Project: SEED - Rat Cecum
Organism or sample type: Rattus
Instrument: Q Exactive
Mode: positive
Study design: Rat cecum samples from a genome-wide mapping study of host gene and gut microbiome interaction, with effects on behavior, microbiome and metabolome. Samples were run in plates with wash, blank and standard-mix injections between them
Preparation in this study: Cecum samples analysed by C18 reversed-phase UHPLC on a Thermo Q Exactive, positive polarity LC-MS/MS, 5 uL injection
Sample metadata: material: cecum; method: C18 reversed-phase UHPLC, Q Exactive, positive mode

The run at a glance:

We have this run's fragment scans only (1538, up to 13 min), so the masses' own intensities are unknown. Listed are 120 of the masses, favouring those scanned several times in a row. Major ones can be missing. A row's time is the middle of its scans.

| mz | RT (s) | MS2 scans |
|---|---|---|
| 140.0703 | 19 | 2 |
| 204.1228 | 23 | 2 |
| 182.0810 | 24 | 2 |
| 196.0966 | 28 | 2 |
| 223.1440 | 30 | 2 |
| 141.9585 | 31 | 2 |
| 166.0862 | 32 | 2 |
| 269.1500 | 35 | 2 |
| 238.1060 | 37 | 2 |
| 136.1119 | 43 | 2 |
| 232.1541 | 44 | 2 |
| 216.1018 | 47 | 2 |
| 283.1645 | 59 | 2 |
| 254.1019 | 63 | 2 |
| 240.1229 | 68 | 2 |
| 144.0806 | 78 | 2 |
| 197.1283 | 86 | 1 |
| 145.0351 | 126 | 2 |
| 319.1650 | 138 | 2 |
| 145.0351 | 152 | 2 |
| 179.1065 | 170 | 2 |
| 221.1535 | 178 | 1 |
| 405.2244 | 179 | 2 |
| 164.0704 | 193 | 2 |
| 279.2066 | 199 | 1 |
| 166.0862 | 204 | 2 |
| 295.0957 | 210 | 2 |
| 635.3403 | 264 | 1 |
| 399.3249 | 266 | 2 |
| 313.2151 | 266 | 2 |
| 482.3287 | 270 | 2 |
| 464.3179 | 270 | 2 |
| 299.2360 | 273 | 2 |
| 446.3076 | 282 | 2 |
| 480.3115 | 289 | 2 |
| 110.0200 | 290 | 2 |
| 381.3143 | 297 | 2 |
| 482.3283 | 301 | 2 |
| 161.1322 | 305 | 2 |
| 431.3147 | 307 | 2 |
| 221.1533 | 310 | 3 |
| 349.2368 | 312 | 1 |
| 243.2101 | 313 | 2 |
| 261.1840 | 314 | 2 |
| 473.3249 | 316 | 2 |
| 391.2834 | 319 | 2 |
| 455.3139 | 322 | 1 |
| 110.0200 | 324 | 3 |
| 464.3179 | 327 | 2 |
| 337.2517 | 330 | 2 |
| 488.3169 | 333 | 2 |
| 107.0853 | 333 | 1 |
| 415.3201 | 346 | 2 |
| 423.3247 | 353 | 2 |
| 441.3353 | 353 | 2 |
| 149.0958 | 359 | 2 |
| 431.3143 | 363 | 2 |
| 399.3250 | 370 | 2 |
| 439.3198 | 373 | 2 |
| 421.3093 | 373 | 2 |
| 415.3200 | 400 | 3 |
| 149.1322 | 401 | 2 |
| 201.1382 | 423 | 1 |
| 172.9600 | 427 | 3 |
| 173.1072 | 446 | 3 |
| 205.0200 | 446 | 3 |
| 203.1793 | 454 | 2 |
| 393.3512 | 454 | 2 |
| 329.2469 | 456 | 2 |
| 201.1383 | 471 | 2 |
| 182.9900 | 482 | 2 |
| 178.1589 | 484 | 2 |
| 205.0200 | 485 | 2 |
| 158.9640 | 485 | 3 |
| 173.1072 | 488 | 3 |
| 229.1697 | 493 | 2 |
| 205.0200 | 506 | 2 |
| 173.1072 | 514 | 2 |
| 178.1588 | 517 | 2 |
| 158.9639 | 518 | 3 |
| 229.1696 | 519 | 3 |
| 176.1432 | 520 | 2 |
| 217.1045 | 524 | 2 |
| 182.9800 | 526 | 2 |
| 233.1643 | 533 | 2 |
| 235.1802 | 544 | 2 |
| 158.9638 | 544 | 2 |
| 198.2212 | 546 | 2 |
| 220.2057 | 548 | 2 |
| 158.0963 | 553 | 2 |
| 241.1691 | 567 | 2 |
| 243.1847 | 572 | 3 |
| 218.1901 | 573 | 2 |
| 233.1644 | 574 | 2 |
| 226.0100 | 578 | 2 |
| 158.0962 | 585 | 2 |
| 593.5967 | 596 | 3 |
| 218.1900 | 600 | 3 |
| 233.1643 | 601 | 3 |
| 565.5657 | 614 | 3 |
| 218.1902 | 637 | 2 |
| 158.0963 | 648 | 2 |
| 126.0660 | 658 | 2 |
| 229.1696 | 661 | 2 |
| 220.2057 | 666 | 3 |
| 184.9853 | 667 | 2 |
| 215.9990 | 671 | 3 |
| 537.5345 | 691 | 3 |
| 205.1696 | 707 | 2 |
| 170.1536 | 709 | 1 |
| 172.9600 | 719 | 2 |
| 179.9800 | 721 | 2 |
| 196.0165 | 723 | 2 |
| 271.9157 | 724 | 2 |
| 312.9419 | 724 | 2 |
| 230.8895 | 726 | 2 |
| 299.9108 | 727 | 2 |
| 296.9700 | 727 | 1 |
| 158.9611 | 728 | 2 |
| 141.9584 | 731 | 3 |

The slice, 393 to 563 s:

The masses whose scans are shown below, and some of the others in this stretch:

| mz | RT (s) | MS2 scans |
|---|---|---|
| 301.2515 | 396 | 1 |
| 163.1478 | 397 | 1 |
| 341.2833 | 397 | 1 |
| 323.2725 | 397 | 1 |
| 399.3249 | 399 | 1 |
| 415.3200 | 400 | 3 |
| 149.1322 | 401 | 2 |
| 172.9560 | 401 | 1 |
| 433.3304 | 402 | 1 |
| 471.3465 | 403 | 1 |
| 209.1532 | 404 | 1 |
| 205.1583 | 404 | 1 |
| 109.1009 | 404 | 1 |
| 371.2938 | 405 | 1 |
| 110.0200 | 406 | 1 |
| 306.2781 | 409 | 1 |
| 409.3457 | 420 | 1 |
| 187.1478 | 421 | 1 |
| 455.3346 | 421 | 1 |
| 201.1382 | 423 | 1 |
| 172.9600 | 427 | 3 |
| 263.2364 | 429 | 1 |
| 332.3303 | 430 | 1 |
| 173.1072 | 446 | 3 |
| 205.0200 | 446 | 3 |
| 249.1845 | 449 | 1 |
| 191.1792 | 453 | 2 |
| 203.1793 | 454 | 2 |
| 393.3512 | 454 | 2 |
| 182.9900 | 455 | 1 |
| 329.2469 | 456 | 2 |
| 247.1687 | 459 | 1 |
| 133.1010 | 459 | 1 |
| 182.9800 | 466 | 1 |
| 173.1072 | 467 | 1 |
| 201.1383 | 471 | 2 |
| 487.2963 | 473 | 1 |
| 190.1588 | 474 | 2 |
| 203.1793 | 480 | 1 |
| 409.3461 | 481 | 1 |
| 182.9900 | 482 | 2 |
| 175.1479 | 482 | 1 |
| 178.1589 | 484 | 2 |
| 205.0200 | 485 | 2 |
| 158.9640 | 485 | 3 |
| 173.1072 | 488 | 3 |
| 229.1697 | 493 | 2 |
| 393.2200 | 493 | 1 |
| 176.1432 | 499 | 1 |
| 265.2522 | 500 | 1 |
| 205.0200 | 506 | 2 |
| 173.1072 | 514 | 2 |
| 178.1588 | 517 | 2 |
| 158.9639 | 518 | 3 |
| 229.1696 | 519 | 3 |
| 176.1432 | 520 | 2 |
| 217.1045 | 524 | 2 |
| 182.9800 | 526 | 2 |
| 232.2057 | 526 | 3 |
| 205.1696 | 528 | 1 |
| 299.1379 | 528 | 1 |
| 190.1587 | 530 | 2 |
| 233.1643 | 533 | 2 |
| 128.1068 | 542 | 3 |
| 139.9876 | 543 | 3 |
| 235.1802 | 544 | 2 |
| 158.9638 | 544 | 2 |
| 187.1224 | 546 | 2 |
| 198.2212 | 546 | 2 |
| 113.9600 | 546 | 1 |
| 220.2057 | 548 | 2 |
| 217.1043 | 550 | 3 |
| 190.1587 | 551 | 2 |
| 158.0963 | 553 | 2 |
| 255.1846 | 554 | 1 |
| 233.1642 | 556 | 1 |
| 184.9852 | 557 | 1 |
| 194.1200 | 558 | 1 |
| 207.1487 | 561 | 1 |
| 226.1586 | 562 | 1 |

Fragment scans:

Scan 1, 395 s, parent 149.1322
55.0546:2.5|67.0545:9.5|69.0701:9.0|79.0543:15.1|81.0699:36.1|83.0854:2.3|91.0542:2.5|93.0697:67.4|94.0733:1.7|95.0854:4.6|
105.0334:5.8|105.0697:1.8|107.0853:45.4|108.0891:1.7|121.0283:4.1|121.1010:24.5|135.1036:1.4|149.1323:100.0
Composition C11H17+; not identified further. Estimated probability 1.00.
Annotated peaks:
  m/z 149.1323 C11H17+ (precursor)
  m/z 121.1010 C9H13+ loss of C2H4
  m/z 107.0853 C8H11+ loss of C3H6
  m/z 95.0854 C7H11+ loss of C4H6
  m/z 93.0697 C7H9+ loss of C4H8
  m/z 81.0699 C6H9+ loss of C5H8
  m/z 79.0543 C6H7+ loss of C5H10
  m/z 69.0701 C5H9+ loss of C6H8
  m/z 67.0545 C5H7+ loss of C6H10

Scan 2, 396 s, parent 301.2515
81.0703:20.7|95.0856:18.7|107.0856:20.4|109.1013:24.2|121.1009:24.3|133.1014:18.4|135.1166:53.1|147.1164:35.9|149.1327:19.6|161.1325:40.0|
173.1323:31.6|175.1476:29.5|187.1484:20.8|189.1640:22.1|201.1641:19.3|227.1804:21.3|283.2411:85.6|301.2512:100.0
Composition C21H33O+; not identified further. Estimated probability 1.00. Class: Steroids and steroid derivatives.
Annotated peaks:
  m/z 301.2512 C21H33O+ (precursor)
  m/z 283.2411 C21H31+ loss of H2O
  m/z 201.1641 C15H21+ loss of C6H12O
  m/z 189.1640 C14H21+ loss of C7H12O
  m/z 187.1484 C14H19+ loss of C7H14O
  m/z 175.1476 C13H19+ loss of C8H14O
  m/z 173.1323 C13H17+ loss of C8H16O
  m/z 161.1325 C12H17+ loss of C9H16O
  m/z 149.1327 C11H17+ loss of C10H16O
  m/z 147.1164 C11H15+ loss of C10H18O
  m/z 135.1166 C10H15+ loss of C11H18O
  m/z 133.1014 C10H13+ loss of C11H20O
  m/z 121.1009 C9H13+ loss of C12H20O
  m/z 109.1013 C8H13+ loss of C13H20O
  m/z 107.0856 C8H11+ loss of C13H22O
  m/z 95.0856 C7H11+
  m/z 81.0703 C6H9+

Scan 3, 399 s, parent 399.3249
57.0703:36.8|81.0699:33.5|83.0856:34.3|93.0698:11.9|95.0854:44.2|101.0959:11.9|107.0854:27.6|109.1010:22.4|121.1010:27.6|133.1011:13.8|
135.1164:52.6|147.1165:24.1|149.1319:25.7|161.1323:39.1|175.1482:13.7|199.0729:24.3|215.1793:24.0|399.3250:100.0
Composition C27H43O2+; not identified further. Estimated probability 1.00. Class: Steroids and steroid derivatives.
Annotated peaks:
  m/z 399.3250 C27H43O2+ (precursor)
  m/z 215.1793 C16H23+ loss of C11H20O2
  m/z 175.1482 C13H19+
  m/z 161.1323 C12H17+
  m/z 149.1319 C11H17+
  m/z 147.1165 C11H15+
  m/z 135.1164 C10H15+
  m/z 133.1011 C10H13+
  m/z 121.1010 C9H13+
  m/z 109.1010 C8H13+
  m/z 107.0854 C8H11+
  m/z 101.0959 C6H13O+
  m/z 95.0854 C7H11+
  m/z 93.0698 C7H9+
  m/z 83.0856 C6H11+
  m/z 81.0699 C6H9+
  m/z 57.0703 C4H9+

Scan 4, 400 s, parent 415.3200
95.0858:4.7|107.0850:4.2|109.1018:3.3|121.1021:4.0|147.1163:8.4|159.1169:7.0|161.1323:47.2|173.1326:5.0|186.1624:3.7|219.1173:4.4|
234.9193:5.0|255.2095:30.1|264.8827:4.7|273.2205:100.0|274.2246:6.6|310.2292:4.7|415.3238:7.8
Composition C27H43O3+; not identified further. Estimated probability 1.00.
Annotated peaks:
  m/z 415.3238 C27H43O3+ (precursor)
  m/z 273.2205 C19H29O+ loss of C8H14O2
  m/z 255.2095 C19H27+ loss of C8H16O3
  m/z 219.1173 C17H15+
  m/z 173.1326 C13H17+
  m/z 161.1323 C12H17+
  m/z 159.1169 C12H15+
  m/z 147.1163 C11H15+
  m/z 107.0850 C8H11+
  m/z 95.0858 C7H11+

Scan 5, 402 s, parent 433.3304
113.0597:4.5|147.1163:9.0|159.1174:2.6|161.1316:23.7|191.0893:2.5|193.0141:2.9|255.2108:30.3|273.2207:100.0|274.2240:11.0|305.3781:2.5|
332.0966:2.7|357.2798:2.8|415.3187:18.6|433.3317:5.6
[M+H]+ of C27H44O4; a weak lead is Barbourgenin, CC1C2C(CC3C4CCC5CC(O)CCC5(C)C4CCC32C)OC12CCC(CO)CO2 or something close to it. Estimated probability 0.51.
Structure candidates for C27H44O4 [M+H]+, most likely first:
  Barbourgenin, CC1C2C(CC3C4CCC5CC(O)CCC5(C)C4CCC32C)OC12CCC(CO)CO2: 5%
  CC1C2C(CC3C4CCC5CC(O)CCC5(C)C4CCC32C)OC12CCC(C)(O)CO2: 5%
  CC1COC2(OC3CC4C5CCC6CC(O)CCC6(C)C5CCC4(C)C3C2C)C(O)C1: 4%
  CC1COC(C2(O)OC3CC4C5CCC6CC(O)CCC6(C)C5CCC4(C)C3C2C)C1: 3%
  other: 83%
Annotated peaks:
  m/z 433.3317 C27H45O4+ (precursor)
  m/z 415.3187 C27H43O3+ loss of H2O
  m/z 273.2207 C19H29O+ loss of C8H16O3
  m/z 255.2108 C19H27+ loss of C8H18O4
  m/z 161.1316 C12H17+
  m/z 147.1163 C11H15+
  m/z 113.0597 C6H9O2+

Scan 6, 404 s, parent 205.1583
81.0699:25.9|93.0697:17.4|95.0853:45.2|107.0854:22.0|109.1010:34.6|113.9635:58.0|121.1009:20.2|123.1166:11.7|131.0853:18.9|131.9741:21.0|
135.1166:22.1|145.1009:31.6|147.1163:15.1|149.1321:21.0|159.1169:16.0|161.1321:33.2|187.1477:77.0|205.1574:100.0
Composition C14H21O+; not identified further. Estimated probability 1.00.
Annotated peaks:
  m/z 205.1574 C14H21O+ (precursor)
  m/z 187.1477 C14H19+ loss of H2O
  m/z 161.1321 C12H17+ loss of C2H4O
  m/z 159.1169 C12H15+ loss of C2H6O
  m/z 149.1321 C11H17+ loss of C3H4O
  m/z 147.1163 C11H15+ loss of C3H6O
  m/z 145.1009 C11H13+ loss of C3H8O
  m/z 135.1166 C10H15+ loss of C4H6O
  m/z 131.0853 C10H11+ loss of C4H10O
  m/z 123.1166 C9H15+ loss of C5H6O
  m/z 121.1009 C9H13+ loss of C5H8O
  m/z 109.1010 C8H13+ loss of C6H8O
  m/z 107.0854 C8H11+ loss of C6H10O
  m/z 95.0853 C7H11+ loss of C7H10O
  m/z 93.0697 C7H9+ loss of C7H12O
  m/z 81.0699 C6H9+ loss of C8H12O

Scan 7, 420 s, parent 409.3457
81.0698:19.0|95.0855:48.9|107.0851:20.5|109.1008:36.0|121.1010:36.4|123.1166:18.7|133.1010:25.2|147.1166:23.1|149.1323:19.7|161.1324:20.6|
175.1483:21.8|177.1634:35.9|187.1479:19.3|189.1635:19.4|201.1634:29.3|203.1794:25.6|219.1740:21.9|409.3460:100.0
Composition C29H45O+; not identified further. Estimated probability 1.00.
Annotated peaks:
  m/z 409.3460 C29H45O+ (precursor)
  m/z 219.1740 C15H23O+ loss of C14H22
  m/z 203.1794 C15H23+
  m/z 201.1634 C15H21+
  m/z 189.1635 C14H21+
  m/z 187.1479 C14H19+
  m/z 177.1634 C13H21+
  m/z 175.1483 C13H19+
  m/z 161.1324 C12H17+
  m/z 149.1323 C11H17+
  m/z 147.1166 C11H15+
  m/z 133.1010 C10H13+
  m/z 123.1166 C9H15+
  m/z 121.1010 C9H13+
  m/z 109.1008 C8H13+
  m/z 107.0851 C8H11+
  m/z 95.0855 C7H11+
  m/z 81.0698 C6H9+

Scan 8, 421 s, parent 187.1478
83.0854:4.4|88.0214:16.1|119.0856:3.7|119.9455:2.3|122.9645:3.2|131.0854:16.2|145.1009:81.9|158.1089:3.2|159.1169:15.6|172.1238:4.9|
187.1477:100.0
Composition C14H19+; not identified further. Estimated probability 1.00.
Annotated peaks:
  m/z 187.1477 C14H19+ (precursor)
  m/z 159.1169 C12H15+ loss of C2H4
  m/z 145.1009 C11H13+ loss of C3H6
  m/z 131.0854 C10H11+ loss of C4H8
  m/z 119.0856 C9H11+ loss of C5H8
  m/z 83.0854 C6H11+ loss of C8H8

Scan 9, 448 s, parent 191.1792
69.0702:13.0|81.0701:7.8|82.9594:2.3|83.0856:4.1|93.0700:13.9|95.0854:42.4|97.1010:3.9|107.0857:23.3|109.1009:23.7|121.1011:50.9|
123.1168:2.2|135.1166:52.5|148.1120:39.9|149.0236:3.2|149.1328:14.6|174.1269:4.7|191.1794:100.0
Composition C14H23+; not identified further. Estimated probability 1.00.
Annotated peaks:
  m/z 191.1794 C14H23+ (precursor)
  m/z 149.1328 C11H17+ loss of C3H6
  m/z 135.1166 C10H15+ loss of C4H8
  m/z 123.1168 C9H15+ loss of C5H8
  m/z 121.1011 C9H13+ loss of C5H10
  m/z 109.1009 C8H13+ loss of C6H10
  m/z 107.0857 C8H11+ loss of C6H12
  m/z 97.1010 C7H13+ loss of C7H10
  m/z 95.0854 C7H11+ loss of C7H12
  m/z 93.0700 C7H9+ loss of C7H14
  m/z 83.0856 C6H11+ loss of C8H12
  m/z 81.0701 C6H9+ loss of C8H14
  m/z 69.0702 C5H9+ loss of C9H14

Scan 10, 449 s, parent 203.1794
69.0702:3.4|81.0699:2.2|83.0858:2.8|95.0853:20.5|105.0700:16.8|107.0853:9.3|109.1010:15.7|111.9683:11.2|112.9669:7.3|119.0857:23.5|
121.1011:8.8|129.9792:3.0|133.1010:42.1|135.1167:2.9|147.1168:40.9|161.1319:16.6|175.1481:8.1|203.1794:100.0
Composition C15H23+; not identified further. Estimated probability 1.00.
Annotated peaks:
  m/z 203.1794 C15H23+ (precursor)
  m/z 175.1481 C13H19+ loss of C2H4
  m/z 161.1319 C12H17+ loss of C3H6
  m/z 147.1168 C11H15+ loss of C4H8
  m/z 135.1167 C10H15+ loss of C5H8
  m/z 133.1010 C10H13+ loss of C5H10
  m/z 121.1011 C9H13+ loss of C6H10
  m/z 119.0857 C9H11+ loss of C6H12
  m/z 109.1010 C8H13+ loss of C7H10
  m/z 107.0853 C8H11+ loss of C7H12
  m/z 105.0700 C8H9+ loss of C7H14
  m/z 95.0853 C7H11+ loss of C8H12
  m/z 83.0858 C6H11+ loss of C9H12
  m/z 81.0699 C6H9+ loss of C9H14
  m/z 69.0702 C5H9+ loss of C10H14

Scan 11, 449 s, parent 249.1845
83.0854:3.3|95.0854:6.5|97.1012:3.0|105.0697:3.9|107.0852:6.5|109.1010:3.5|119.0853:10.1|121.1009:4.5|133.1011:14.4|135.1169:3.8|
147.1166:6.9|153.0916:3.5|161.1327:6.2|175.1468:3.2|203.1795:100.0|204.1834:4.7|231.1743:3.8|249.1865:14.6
Likely formula C16H24O2 ([M+H]+, ion C16H25O2+). Estimated probability 0.89.
Annotated peaks:
  m/z 249.1865 C16H25O2+ (precursor)
  m/z 203.1795 C15H23+ loss of CH2O2
  m/z 161.1327 C12H17+ loss of C4H8O2
  m/z 147.1166 C11H15+ loss of C5H10O2
  m/z 133.1011 C10H13+ loss of C6H12O2
  m/z 121.1009 C9H13+ loss of C7H12O2
  m/z 119.0853 C9H11+ loss of C7H14O2
  m/z 107.0852 C8H11+ loss of C8H14O2
  m/z 95.0854 C7H11+ loss of C9H14O2

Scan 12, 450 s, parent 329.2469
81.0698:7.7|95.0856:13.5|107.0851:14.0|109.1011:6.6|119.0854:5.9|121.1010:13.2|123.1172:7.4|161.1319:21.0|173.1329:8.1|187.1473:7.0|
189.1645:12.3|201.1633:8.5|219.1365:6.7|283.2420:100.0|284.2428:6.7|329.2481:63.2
Composition C22H33O2+; not identified further. Estimated probability 0.99.
Annotated peaks:
  m/z 329.2481 C22H33O2+ (precursor)
  m/z 283.2420 C21H31+ loss of CH2O2
  m/z 201.1633 C15H21+ loss of C7H12O2
  m/z 187.1473 C14H19+ loss of C8H14O2
  m/z 173.1329 C13H17+ loss of C9H16O2
  m/z 161.1319 C12H17+ loss of C10H16O2
  m/z 123.1172 C9H15+
  m/z 121.1010 C9H13+
  m/z 119.0854 C9H11+
  m/z 109.1011 C8H13+
  m/z 107.0851 C8H11+
  m/z 95.0856 C7H11+
  m/z 81.0698 C6H9+

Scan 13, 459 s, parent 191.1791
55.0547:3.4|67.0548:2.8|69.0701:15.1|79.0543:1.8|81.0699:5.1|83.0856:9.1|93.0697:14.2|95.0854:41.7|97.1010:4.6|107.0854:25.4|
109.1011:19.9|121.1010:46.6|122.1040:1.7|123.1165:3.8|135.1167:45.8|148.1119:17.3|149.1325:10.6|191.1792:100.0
Composition C14H23+; not identified further. Estimated probability 1.00.
Annotated peaks:
  m/z 191.1792 C14H23+ (precursor)
  m/z 149.1325 C11H17+ loss of C3H6
  m/z 135.1167 C10H15+ loss of C4H8
  m/z 123.1165 C9H15+ loss of C5H8
  m/z 121.1010 C9H13+ loss of C5H10
  m/z 109.1011 C8H13+ loss of C6H10
  m/z 107.0854 C8H11+ loss of C6H12
  m/z 97.1010 C7H13+ loss of C7H10
  m/z 95.0854 C7H11+ loss of C7H12
  m/z 93.0697 C7H9+ loss of C7H14
  m/z 83.0856 C6H11+ loss of C8H12
  m/z 81.0699 C6H9+ loss of C8H14
  m/z 69.0701 C5H9+ loss of C9H14
  m/z 67.0548 C5H7+ loss of C9H16
  m/z 55.0547 C4H7+ loss of C10H16

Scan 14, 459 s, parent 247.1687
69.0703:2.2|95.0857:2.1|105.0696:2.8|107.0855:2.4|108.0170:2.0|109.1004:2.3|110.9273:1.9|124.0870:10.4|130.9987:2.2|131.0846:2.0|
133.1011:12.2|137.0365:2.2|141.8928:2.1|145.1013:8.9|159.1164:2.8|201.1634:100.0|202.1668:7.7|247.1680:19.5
Likely formula C16H22O2 ([M+H]+, ion C16H23O2+). Estimated probability 0.90.
Structure candidates for C16H22O2 [M+H]+, most likely first:
  2-[4-[(1R,2R)-2-methylcyclohexyl]phenyl]propanoic acid, CC(C(=O)O)c1ccc(C2CCCCC2C)cc1: 12%
  other: 88%
Annotated peaks:
  m/z 247.1680 C16H23O2+ (precursor)
  m/z 201.1634 C15H21+ loss of CH2O2
  m/z 145.1013 C11H13+ loss of C5H10O2
  m/z 133.1011 C10H13+ loss of C6H10O2

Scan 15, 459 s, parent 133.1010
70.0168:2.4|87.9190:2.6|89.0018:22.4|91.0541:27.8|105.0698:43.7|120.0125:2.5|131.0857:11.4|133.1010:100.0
Composition C10H13+; not identified further. Estimated probability 1.00.
Annotated peaks:
  m/z 133.1010 C10H13+ (precursor)
  m/z 105.0698 C8H9+ loss of C2H4
  m/z 91.0541 C7H7+ loss of C3H6

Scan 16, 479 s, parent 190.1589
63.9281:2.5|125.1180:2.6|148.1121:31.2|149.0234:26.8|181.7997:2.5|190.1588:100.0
Composition C13H20N+; not identified further. Estimated probability 0.93.
Annotated peaks:
  m/z 190.1588 C13H20N+ (precursor)
  m/z 148.1121 C10H14N+ loss of C3H6

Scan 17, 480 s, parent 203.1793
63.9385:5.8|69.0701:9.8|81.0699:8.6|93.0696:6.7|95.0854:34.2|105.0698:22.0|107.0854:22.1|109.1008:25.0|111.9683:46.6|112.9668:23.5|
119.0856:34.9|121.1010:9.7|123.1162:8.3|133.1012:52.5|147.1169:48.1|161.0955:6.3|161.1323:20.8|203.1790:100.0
Composition C15H23+; not identified further. Estimated probability 1.00.
Annotated peaks:
  m/z 203.1790 C15H23+ (precursor)
  m/z 161.1323 C12H17+ loss of C3H6
  m/z 147.1169 C11H15+ loss of C4H8
  m/z 133.1012 C10H13+ loss of C5H10
  m/z 123.1162 C9H15+ loss of C6H8
  m/z 121.1010 C9H13+ loss of C6H10
  m/z 119.0856 C9H11+ loss of C6H12
  m/z 109.1008 C8H13+ loss of C7H10
  m/z 107.0854 C8H11+ loss of C7H12
  m/z 105.0698 C8H9+ loss of C7H14
  m/z 95.0854 C7H11+ loss of C8H12
  m/z 93.0696 C7H9+ loss of C8H14
  m/z 81.0699 C6H9+ loss of C9H14
  m/z 69.0701 C5H9+ loss of C10H14

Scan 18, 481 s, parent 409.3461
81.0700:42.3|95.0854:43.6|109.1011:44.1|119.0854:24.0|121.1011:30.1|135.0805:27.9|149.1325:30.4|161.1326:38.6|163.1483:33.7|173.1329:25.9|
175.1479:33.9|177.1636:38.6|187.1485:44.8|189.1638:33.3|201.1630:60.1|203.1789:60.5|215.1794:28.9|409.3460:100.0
Composition C29H45O+; not identified further. Estimated probability 1.00.
Annotated peaks:
  m/z 409.3460 C29H45O+ (precursor)
  m/z 215.1794 C16H23+ loss of C13H22O
  m/z 203.1789 C15H23+
  m/z 201.1630 C15H21+
  m/z 189.1638 C14H21+
  m/z 187.1485 C14H19+
  m/z 177.1636 C13H21+
  m/z 175.1479 C13H19+
  m/z 173.1329 C13H17+
  m/z 163.1483 C12H19+
  m/z 161.1326 C12H17+
  m/z 149.1325 C11H17+
  m/z 135.0805 C9H11O+
  m/z 121.1011 C9H13+
  m/z 119.0854 C9H11+
  m/z 109.1011 C8H13+
  m/z 95.0854 C7H11+
  m/z 81.0700 C6H9+

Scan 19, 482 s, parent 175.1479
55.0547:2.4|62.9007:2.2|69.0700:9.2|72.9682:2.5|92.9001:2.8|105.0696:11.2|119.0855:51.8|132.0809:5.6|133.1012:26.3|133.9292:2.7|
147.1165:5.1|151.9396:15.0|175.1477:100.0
Composition C13H19+; not identified further. Estimated probability 1.00.
Annotated peaks:
  m/z 175.1477 C13H19+ (precursor)
  m/z 147.1165 C11H15+ loss of C2H4
  m/z 133.1012 C10H13+ loss of C3H6
  m/z 119.0855 C9H11+ loss of C4H8
  m/z 105.0696 C8H9+ loss of C5H10
  m/z 69.0700 C5H9+ loss of C8H10
  m/z 55.0547 C4H7+ loss of C9H12

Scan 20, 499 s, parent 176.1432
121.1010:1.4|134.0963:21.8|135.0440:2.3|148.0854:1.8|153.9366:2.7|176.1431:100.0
Composition C12H18N+; not identified further. Estimated probability 0.99.
Annotated peaks:
  m/z 176.1431 C12H18N+ (precursor)
  m/z 134.0963 C9H12N+ loss of C3H6
  m/z 121.1010 C9H13+ loss of C3H5N

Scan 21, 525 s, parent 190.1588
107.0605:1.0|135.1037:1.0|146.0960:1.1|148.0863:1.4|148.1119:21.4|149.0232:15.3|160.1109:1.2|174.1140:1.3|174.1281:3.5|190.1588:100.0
Composition C13H20N+; not identified further. Estimated probability 1.00.
Annotated peaks:
  m/z 190.1588 C13H20N+ (precursor)
  m/z 174.1281 C12H16N+ loss of CH4
  m/z 160.1109 C11H14N+ loss of C2H6
  m/z 148.1119 C10H14N+ loss of C3H6
  m/z 146.0960 C10H12N+ loss of C3H8

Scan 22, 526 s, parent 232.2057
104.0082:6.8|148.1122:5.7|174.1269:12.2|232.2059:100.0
Composition C16H26N+; not identified further. Estimated probability 0.99.
Annotated peaks:
  m/z 232.2059 C16H26N+ (precursor)
  m/z 174.1269 C12H16N+ loss of C4H10
  m/z 148.1122 C10H14N+ loss of C6H12

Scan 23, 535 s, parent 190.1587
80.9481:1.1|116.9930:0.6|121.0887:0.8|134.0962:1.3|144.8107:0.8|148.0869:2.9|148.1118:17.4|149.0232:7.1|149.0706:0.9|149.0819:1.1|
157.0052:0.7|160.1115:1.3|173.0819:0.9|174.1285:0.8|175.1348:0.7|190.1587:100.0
Composition C13H20N+; not identified further. Estimated probability 1.00.
Structure candidates for C13H19N [M+H]+, most likely first:
  3,3-dimethyl-6-propan-2-yl-1,2-dihydroindole, CC(C)c1ccc2c(c1)NCC2(C)C: 4%
  2-methyl-8-propan-2-yl-1,2,3,4-tetrahydroquinoline, CC1CCc2cccc(C(C)C)c2N1: 4%
  3,3-dimethyl-7-propan-2-yl-1,2-dihydroindole, CC(C)c1cccc2c1NCC2(C)C: 4%
  other: 88%
Annotated peaks:
  m/z 190.1587 C13H20N+ (precursor)
  m/z 160.1115 C11H14N+ loss of C2H6
  m/z 148.1118 C10H14N+ loss of C3H6
  m/z 134.0962 C9H12N+ loss of C4H8

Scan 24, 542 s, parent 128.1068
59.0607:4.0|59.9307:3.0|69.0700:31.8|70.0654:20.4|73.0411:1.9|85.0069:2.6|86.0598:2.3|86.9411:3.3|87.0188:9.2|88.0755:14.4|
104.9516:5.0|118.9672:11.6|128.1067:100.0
Composition C7H14NO+; not identified further. Estimated probability 0.99.
Structure candidates for C7H13NO [M+H]+, most likely first:
  1-acetylpiperidine, CC(=O)N1CCCCC1: 13%
  other: 87%
Annotated peaks:
  m/z 128.1067 C7H14NO+ (precursor)
  m/z 88.0755 C4H10NO+ loss of C3H4
  m/z 86.0598 C4H8NO+ loss of C3H6
  m/z 70.0654 C4H8N+ loss of C3H6O
  m/z 69.0700 C5H9+ loss of C2H5NO

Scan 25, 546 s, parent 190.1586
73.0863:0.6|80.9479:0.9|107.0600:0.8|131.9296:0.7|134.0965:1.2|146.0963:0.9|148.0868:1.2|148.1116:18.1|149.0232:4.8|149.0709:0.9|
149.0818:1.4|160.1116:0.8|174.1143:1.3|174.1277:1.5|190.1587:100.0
Composition C13H20N+; not identified further. Estimated probability 1.00.
Structure candidates for C13H19N [M+H]+, most likely first:
  3,3-dimethyl-6-propan-2-yl-1,2-dihydroindole, CC(C)c1ccc2c(c1)NCC2(C)C: 4%
  2-methyl-8-propan-2-yl-1,2,3,4-tetrahydroquinoline, CC1CCc2cccc(C(C)C)c2N1: 4%
  3,3-dimethyl-7-propan-2-yl-1,2-dihydroindole, CC(C)c1cccc2c1NCC2(C)C: 4%
  other: 88%
Annotated peaks:
  m/z 190.1587 C13H20N+ (precursor)
  m/z 174.1277 C12H16N+ loss of CH4
  m/z 160.1116 C11H14N+ loss of C2H6
  m/z 148.1116 C10H14N+ loss of C3H6
  m/z 146.0963 C10H12N+ loss of C3H8
  m/z 134.0965 C9H12N+ loss of C4H8

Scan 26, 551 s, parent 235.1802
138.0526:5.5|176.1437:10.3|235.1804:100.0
Likely formula C14H22N2O ([M+H]+, ion C14H23N2O+). A better scan would help confirm this. Estimated probability 0.85.
Annotated peaks:
  m/z 235.1804 C14H23N2O+ (precursor)
  m/z 176.1437 C12H18N+ loss of C2H5NO

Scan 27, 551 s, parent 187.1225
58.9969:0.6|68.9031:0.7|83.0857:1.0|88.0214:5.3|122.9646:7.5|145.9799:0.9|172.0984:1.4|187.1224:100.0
Tentative composition C12H15N2+. This ion alone may not settle the call.

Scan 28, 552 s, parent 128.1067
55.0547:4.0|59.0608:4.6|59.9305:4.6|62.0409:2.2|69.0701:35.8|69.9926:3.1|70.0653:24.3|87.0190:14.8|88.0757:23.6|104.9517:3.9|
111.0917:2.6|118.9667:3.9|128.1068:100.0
Composition C7H14NO+; not identified further. Estimated probability 0.99.
Structure candidates for C7H13NO [M+H]+, most likely first:
  1-acetylpiperidine, CC(=O)N1CCCCC1: 13%
  other: 87%
Annotated peaks:
  m/z 128.1068 C7H14NO+ (precursor)
  m/z 88.0757 C4H10NO+ loss of C3H4
  m/z 70.0653 C4H8N+ loss of C3H6O
  m/z 69.0701 C5H9+ loss of C2H5NO
  m/z 55.0547 C4H7+ loss of C3H7NO

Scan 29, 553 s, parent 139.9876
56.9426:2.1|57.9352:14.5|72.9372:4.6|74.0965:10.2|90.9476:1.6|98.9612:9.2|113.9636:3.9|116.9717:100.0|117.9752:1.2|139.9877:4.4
Likely nickel adduct ion: NiC4H6N2+. Estimated probability 0.60.

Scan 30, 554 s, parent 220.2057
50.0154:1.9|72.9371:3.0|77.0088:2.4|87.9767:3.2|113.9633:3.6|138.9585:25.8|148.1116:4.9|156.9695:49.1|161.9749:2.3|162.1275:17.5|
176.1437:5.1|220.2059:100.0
Likely inorganic or metal-containing ion. Estimated probability 0.80.

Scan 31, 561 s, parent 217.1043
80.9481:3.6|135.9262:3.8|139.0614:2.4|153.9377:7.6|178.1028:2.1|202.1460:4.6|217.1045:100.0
Likely inorganic or metal-containing ion. A better scan would help confirm this. Estimated probability 0.78.

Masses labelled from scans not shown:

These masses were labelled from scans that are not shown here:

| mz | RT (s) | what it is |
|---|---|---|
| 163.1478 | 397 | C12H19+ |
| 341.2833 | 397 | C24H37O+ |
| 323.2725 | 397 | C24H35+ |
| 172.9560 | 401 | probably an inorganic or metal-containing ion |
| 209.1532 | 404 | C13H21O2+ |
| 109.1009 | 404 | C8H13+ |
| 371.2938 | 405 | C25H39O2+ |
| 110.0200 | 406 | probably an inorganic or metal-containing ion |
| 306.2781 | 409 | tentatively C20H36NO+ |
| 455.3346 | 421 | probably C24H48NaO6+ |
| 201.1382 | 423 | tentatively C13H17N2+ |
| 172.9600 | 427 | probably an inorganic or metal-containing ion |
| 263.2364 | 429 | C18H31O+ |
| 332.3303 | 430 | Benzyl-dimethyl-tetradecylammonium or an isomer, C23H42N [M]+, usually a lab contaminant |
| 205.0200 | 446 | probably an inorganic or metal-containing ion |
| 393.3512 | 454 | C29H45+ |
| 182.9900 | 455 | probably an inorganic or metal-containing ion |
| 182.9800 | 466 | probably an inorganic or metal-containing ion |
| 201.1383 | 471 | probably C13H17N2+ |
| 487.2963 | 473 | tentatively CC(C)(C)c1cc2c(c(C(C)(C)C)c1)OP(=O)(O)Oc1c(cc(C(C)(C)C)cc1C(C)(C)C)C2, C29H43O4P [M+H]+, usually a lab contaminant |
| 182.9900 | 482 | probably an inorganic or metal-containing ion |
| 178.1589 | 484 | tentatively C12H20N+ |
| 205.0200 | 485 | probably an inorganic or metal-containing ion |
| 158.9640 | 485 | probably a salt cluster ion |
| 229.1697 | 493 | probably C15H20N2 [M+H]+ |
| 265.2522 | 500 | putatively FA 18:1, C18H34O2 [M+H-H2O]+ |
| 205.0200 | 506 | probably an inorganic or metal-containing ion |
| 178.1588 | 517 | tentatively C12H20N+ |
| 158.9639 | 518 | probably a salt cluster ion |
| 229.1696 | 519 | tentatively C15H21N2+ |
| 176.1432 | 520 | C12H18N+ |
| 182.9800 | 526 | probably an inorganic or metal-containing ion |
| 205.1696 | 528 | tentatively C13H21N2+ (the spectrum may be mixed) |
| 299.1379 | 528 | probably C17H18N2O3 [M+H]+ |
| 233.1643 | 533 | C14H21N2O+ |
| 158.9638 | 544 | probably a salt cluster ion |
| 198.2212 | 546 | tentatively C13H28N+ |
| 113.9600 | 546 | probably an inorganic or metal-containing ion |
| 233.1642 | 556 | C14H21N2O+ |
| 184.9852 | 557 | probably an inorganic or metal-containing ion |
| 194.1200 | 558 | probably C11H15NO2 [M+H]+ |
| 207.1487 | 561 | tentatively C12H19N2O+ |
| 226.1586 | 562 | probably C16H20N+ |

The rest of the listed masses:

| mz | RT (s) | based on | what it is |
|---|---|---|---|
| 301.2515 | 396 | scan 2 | C21H33O+ |
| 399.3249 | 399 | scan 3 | C27H43O2+ |
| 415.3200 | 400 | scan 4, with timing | probably [M+H-H2O]+ of the molecule that gives 433.3304 (tentatively Barbourgenin or an isomer) |
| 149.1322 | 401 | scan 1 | C11H17+ |
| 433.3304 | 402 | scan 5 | tentatively Barbourgenin or an isomer, C27H44O4 [M+H]+ |
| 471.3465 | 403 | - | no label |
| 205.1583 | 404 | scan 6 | C14H21O+ |
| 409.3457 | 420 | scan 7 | C29H45O+ |
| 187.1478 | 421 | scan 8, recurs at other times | C14H19+ (perhaps background, or a peak's tail) |
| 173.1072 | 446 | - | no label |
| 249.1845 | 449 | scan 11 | probably C16H24O2 [M+H]+ |
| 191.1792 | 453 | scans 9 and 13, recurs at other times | C14H23+ (perhaps background, or a peak's tail) |
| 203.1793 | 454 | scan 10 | C15H23+ |
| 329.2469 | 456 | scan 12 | C22H33O2+ |
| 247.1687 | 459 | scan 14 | probably C16H22O2 [M+H]+ |
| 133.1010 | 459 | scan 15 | C10H13+ |
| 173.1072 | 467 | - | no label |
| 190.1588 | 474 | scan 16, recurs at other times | C13H20N+ (perhaps background, or a peak's tail) |
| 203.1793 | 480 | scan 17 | C15H23+ |
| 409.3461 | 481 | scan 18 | C29H45O+ |
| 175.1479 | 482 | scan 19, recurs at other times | C13H19+ (perhaps background, or a peak's tail) |
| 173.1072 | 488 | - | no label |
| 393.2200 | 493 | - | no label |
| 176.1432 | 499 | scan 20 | C12H18N+ |
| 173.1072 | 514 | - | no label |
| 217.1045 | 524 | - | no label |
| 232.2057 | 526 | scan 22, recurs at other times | C16H26N+ (perhaps background, or a peak's tail) |
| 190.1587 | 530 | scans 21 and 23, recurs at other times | C13H20N+ (perhaps background, or a peak's tail) |
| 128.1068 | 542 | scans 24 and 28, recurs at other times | C7H14NO+ (perhaps background, or a peak's tail) |
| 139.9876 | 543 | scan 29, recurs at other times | probably a nickel adduct ion (perhaps background, or a peak's tail) |
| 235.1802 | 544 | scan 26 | probably C14H22N2O [M+H]+ |
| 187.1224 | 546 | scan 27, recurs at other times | tentatively C12H15N2+ (perhaps background, or a peak's tail) |
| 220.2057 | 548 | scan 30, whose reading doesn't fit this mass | no label |
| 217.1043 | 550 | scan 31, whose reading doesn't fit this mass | no label |
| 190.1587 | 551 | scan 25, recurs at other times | C13H20N+ (perhaps background, or a peak's tail) |
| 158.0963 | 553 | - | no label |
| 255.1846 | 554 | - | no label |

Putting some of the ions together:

- At 402 s, 2 masses probably come from one molecule, tentatively Barbourgenin or an isomer (C27H44O4): 433.3304 [M+H]+ and 415.3200 [M+H-H2O]+.